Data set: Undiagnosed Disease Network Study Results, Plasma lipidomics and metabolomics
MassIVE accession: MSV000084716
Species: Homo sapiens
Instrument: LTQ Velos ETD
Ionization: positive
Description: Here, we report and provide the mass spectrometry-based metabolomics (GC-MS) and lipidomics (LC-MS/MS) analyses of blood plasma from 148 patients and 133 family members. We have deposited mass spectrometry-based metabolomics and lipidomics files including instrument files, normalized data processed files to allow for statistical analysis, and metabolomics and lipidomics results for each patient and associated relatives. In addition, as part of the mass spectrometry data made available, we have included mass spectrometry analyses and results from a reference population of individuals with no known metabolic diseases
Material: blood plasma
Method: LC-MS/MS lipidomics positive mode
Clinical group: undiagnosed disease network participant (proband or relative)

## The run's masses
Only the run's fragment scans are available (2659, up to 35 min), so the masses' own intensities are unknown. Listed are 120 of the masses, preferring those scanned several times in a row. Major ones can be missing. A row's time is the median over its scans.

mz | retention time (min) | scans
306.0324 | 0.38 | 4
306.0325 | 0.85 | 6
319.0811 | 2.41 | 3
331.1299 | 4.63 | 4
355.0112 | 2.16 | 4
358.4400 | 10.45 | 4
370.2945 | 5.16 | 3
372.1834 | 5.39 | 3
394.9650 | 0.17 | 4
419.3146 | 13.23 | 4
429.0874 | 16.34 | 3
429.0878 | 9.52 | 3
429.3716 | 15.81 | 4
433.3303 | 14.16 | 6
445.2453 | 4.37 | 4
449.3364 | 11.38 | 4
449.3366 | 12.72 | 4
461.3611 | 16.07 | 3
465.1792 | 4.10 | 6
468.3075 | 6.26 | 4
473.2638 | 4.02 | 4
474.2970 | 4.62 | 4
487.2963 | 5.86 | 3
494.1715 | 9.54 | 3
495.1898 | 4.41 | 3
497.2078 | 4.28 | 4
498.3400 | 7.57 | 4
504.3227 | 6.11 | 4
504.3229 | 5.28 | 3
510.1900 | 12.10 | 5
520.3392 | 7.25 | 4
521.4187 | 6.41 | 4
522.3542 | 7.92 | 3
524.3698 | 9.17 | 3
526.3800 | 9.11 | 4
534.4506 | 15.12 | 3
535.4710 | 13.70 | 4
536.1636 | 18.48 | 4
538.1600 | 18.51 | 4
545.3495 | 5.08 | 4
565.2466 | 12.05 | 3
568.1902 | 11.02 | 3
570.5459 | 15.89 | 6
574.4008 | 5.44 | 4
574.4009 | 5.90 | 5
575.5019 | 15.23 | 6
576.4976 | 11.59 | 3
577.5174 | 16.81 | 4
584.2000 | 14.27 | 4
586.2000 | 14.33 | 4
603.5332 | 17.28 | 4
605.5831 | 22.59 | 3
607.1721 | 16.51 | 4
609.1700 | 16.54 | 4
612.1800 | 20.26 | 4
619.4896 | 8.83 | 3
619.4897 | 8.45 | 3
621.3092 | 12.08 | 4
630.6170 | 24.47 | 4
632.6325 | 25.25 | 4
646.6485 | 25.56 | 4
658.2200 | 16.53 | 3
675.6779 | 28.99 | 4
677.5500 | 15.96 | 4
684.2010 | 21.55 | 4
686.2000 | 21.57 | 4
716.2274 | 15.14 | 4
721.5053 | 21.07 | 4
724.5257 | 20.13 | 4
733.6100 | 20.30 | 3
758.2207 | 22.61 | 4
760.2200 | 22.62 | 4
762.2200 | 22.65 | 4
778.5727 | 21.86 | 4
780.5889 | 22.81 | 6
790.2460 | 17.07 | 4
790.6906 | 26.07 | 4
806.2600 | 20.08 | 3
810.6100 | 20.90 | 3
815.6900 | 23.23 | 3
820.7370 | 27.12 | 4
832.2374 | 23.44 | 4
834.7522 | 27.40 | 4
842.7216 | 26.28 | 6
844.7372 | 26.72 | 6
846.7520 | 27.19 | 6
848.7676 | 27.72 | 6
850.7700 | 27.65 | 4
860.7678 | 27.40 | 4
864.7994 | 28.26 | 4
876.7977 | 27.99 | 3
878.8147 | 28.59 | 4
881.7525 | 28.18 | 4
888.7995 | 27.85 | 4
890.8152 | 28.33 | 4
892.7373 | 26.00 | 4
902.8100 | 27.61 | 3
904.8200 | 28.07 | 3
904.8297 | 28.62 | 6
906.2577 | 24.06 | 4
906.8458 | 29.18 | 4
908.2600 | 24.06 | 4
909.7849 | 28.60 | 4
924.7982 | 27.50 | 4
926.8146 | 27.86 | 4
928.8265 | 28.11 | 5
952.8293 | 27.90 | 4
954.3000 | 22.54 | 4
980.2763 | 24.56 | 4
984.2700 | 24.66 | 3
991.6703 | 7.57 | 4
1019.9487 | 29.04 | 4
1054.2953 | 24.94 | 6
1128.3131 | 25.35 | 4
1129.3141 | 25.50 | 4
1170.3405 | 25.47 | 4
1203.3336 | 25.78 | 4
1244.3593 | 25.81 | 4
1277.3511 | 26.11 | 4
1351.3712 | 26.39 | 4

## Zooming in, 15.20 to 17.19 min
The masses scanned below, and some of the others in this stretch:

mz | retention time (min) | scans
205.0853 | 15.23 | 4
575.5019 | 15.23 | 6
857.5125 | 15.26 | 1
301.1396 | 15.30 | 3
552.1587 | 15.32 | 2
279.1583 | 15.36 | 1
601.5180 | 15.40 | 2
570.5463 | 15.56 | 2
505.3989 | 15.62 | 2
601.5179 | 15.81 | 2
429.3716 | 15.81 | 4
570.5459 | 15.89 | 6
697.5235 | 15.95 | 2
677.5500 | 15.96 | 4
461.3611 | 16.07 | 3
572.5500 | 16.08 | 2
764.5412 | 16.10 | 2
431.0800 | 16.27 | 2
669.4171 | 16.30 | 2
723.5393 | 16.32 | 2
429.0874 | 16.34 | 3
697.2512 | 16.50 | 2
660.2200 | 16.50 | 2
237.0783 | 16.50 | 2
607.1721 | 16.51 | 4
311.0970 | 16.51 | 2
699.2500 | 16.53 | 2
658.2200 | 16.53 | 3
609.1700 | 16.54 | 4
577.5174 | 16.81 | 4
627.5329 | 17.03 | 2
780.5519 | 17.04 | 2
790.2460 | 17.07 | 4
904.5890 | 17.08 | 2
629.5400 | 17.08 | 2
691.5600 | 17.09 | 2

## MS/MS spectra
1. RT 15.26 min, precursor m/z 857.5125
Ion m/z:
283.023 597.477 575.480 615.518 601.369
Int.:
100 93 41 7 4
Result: Likely the lipid PI 34:2 (C43H79O13P, [M+Na]+).
Assigned peaks:
  615.518 C36H71O7+

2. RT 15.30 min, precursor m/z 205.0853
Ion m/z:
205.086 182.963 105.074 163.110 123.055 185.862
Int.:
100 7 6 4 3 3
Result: Tentative composition C12H13O3+. This scan alone may not settle the call.

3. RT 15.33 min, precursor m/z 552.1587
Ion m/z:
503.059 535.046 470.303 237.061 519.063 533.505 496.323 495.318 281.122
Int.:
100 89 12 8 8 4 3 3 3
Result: Reads as siloxane background ion. This scan alone may not settle the call.

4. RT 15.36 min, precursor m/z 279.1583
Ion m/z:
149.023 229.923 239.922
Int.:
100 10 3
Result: Likely formula C16H22O4 ([M+H]+, ion C16H23O4+). Likely class: Benzene and substituted derivatives.
Assigned peaks:
  149.023 C8H5O3+

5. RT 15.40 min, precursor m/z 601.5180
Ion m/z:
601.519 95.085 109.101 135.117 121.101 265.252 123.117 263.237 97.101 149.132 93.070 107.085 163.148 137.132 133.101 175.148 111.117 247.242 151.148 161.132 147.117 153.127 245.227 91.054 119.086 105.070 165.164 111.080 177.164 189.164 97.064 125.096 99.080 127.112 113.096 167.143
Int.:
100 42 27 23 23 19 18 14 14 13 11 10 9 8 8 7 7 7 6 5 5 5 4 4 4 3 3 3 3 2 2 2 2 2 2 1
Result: Likely formula C39H70O5 ([M+H-H2O]+, ion C39H69O4+).
Assigned peaks:
  91.054 C7H7+
  93.070 C7H9+
  95.085 C7H11+
  97.064 C6H9O+
  97.101 C7H13+
  99.080 C6H11O+
  105.070 C8H9+
  107.085 C8H11+
  109.101 C8H13+
  111.080 C7H11O+
  111.117 C8H15+
  119.086 C9H11+
  121.101 C9H13+
  123.117 C9H15+
  125.096 C8H13O+
  133.101 C10H13+
  135.117 C10H15+
  137.132 C10H17+
  147.117 C11H15+
  149.132 C11H17+
  151.148 C11H19+
  153.127 C10H17O+
  161.132 C12H17+
  163.148 C12H19+
  165.164 C12H21+
  175.148 C13H19+
  177.164 C13H21+
  189.164 C14H21+
  245.227 C18H29+
  247.242 C18H31+
  263.237 C18H31O+
  265.252 C18H33O+
  601.519 C39H69O4+ (precursor)

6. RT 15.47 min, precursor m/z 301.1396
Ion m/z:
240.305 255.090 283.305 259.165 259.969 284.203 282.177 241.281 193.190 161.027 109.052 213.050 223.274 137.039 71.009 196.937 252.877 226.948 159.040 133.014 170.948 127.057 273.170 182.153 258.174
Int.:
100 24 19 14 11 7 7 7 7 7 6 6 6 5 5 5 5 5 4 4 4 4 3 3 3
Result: The ion is C16H22NaO4+. This ion alone may not settle the call. Much of the strong signal is not assigned to this ion.

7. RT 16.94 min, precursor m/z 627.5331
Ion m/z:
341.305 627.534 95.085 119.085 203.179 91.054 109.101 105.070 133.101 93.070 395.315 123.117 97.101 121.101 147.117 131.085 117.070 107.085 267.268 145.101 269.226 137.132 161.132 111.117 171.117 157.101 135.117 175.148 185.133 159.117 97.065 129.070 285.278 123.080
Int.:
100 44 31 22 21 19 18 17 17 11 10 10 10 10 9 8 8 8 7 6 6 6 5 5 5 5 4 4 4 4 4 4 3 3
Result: Tentative composition C41H71O4+.
Assigned peaks:
  91.054 C7H7+
  93.070 C7H9+
  95.085 C7H11+
  97.101 C7H13+
  105.070 C8H9+
  107.085 C8H11+
  109.101 C8H13+
  111.117 C8H15+
  117.070 C9H9+
  119.085 C9H11+
  121.101 C9H13+
  123.117 C9H15+
  131.085 C10H11+
  133.101 C10H13+
  135.117 C10H15+
  137.132 C10H17+
  145.101 C11H13+
  147.117 C11H15+
  157.101 C12H13+
  161.132 C12H17+
  171.117 C13H15+
  175.148 C13H19+
  185.133 C14H17+
  203.179 C15H23+
  267.268 C18H35O+
  269.226 C20H29+
  341.305 C21H41O3+
  395.315 C24H43O4+
  627.534 C41H71O4+ (precursor)

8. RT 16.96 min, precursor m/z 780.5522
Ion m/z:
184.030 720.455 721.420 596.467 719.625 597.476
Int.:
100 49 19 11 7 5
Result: Likely the lipid PC 36:5 (C44H78NO8P, [M+H]+).
Assigned peaks:
  596.467 C38H62NO4+

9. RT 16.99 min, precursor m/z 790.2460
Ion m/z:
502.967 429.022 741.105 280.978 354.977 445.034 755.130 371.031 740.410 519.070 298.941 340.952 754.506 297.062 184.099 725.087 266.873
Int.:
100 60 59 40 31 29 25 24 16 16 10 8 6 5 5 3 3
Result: Reads as siloxane background ion. This scan alone may not settle the call.

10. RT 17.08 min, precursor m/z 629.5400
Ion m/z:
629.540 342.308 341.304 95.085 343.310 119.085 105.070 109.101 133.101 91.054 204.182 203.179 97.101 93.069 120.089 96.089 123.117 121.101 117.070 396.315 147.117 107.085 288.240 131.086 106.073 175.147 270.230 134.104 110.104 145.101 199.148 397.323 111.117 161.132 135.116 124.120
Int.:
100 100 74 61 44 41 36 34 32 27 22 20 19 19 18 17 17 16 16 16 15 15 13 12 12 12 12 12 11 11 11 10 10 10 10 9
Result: Tentative composition C41H71O4+. Likely class: Glycerolipids. What was isolated is the M+2 isotope of that ion.

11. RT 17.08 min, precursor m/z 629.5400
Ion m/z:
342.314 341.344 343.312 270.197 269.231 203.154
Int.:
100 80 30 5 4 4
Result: Tentative composition C41H71O4+. What was isolated is the M+2 isotope of that ion.

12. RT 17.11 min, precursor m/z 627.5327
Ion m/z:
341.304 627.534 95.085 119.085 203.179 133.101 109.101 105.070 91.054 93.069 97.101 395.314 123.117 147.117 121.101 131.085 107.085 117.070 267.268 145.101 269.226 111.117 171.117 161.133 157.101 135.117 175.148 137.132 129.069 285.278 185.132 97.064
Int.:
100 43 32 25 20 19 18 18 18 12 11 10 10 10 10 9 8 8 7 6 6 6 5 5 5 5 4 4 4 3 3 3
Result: Tentative composition C41H71O4+.
Assigned peaks:
  91.054 C7H7+
  93.069 C7H9+
  95.085 C7H11+
  97.101 C7H13+
  105.070 C8H9+
  107.085 C8H11+
  109.101 C8H13+
  111.117 C8H15+
  117.070 C9H9+
  119.085 C9H11+
  121.101 C9H13+
  123.117 C9H15+
  131.085 C10H11+
  133.101 C10H13+
  135.117 C10H15+
  137.132 C10H17+
  145.101 C11H13+
  147.117 C11H15+
  157.101 C12H13+
  161.133 C12H17+
  171.117 C13H15+
  175.148 C13H19+
  203.179 C15H23+
  267.268 C18H35O+
  269.226 C20H29+
  341.304 C21H41O3+
  627.534 C41H71O4+ (precursor)

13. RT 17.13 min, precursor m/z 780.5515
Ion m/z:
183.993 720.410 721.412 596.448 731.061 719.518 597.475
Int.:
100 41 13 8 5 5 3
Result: Tentative composition C44H79NO8P+.

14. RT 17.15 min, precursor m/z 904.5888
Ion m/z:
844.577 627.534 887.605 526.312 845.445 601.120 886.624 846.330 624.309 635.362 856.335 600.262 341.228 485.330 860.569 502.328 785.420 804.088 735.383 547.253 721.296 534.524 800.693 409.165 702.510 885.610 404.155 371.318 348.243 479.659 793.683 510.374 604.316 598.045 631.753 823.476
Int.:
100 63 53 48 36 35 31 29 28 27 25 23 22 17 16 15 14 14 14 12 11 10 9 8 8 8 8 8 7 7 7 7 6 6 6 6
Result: Tentative composition C47H87NO13P+.

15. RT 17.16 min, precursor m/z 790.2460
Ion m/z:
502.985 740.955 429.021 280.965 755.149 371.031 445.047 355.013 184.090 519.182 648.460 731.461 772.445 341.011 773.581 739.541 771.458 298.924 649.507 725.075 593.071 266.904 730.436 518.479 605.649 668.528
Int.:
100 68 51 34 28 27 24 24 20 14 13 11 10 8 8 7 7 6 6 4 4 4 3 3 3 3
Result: Reads as siloxane background ion. This scan alone may not settle the call.

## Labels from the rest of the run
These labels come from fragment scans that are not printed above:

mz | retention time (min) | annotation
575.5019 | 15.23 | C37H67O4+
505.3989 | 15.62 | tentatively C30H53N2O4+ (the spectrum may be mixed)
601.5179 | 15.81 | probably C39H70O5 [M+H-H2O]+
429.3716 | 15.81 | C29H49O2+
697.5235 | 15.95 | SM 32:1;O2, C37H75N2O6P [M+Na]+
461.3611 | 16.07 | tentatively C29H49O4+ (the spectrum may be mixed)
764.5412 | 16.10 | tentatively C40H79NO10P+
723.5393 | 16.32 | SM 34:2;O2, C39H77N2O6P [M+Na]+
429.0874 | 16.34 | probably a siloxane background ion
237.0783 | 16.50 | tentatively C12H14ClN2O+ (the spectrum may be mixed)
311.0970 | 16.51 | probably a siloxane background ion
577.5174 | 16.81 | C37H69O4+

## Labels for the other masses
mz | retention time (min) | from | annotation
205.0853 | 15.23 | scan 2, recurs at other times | tentatively C12H13O3+ (perhaps background, or a peak's tail)
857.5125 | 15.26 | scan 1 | likely PI 34:2, C43H79O13P [M+Na]+
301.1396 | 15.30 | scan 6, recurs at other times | probably C16H22NaO4+ (the spectrum may be mixed) (perhaps background, or a peak's tail)
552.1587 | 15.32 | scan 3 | probably a siloxane background ion
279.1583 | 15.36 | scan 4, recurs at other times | probably C16H22O4 [M+H]+ (perhaps background, or a peak's tail)
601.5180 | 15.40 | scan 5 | probably C39H70O5 [M+H-H2O]+
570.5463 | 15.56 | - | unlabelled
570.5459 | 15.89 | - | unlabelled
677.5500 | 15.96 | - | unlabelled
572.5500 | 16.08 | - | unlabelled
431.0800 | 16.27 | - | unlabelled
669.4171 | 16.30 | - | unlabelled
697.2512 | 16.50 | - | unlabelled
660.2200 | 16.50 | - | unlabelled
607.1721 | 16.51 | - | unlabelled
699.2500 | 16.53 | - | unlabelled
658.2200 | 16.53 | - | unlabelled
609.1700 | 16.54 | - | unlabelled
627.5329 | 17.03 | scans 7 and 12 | tentatively C41H71O4+
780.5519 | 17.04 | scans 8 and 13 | likely PC 36:5, C44H78NO8P [M+H]+
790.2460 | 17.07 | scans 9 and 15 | probably a siloxane background ion
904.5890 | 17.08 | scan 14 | tentatively C47H87NO13P+
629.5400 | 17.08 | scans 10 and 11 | perhaps an isotope peak of C41H71O4+
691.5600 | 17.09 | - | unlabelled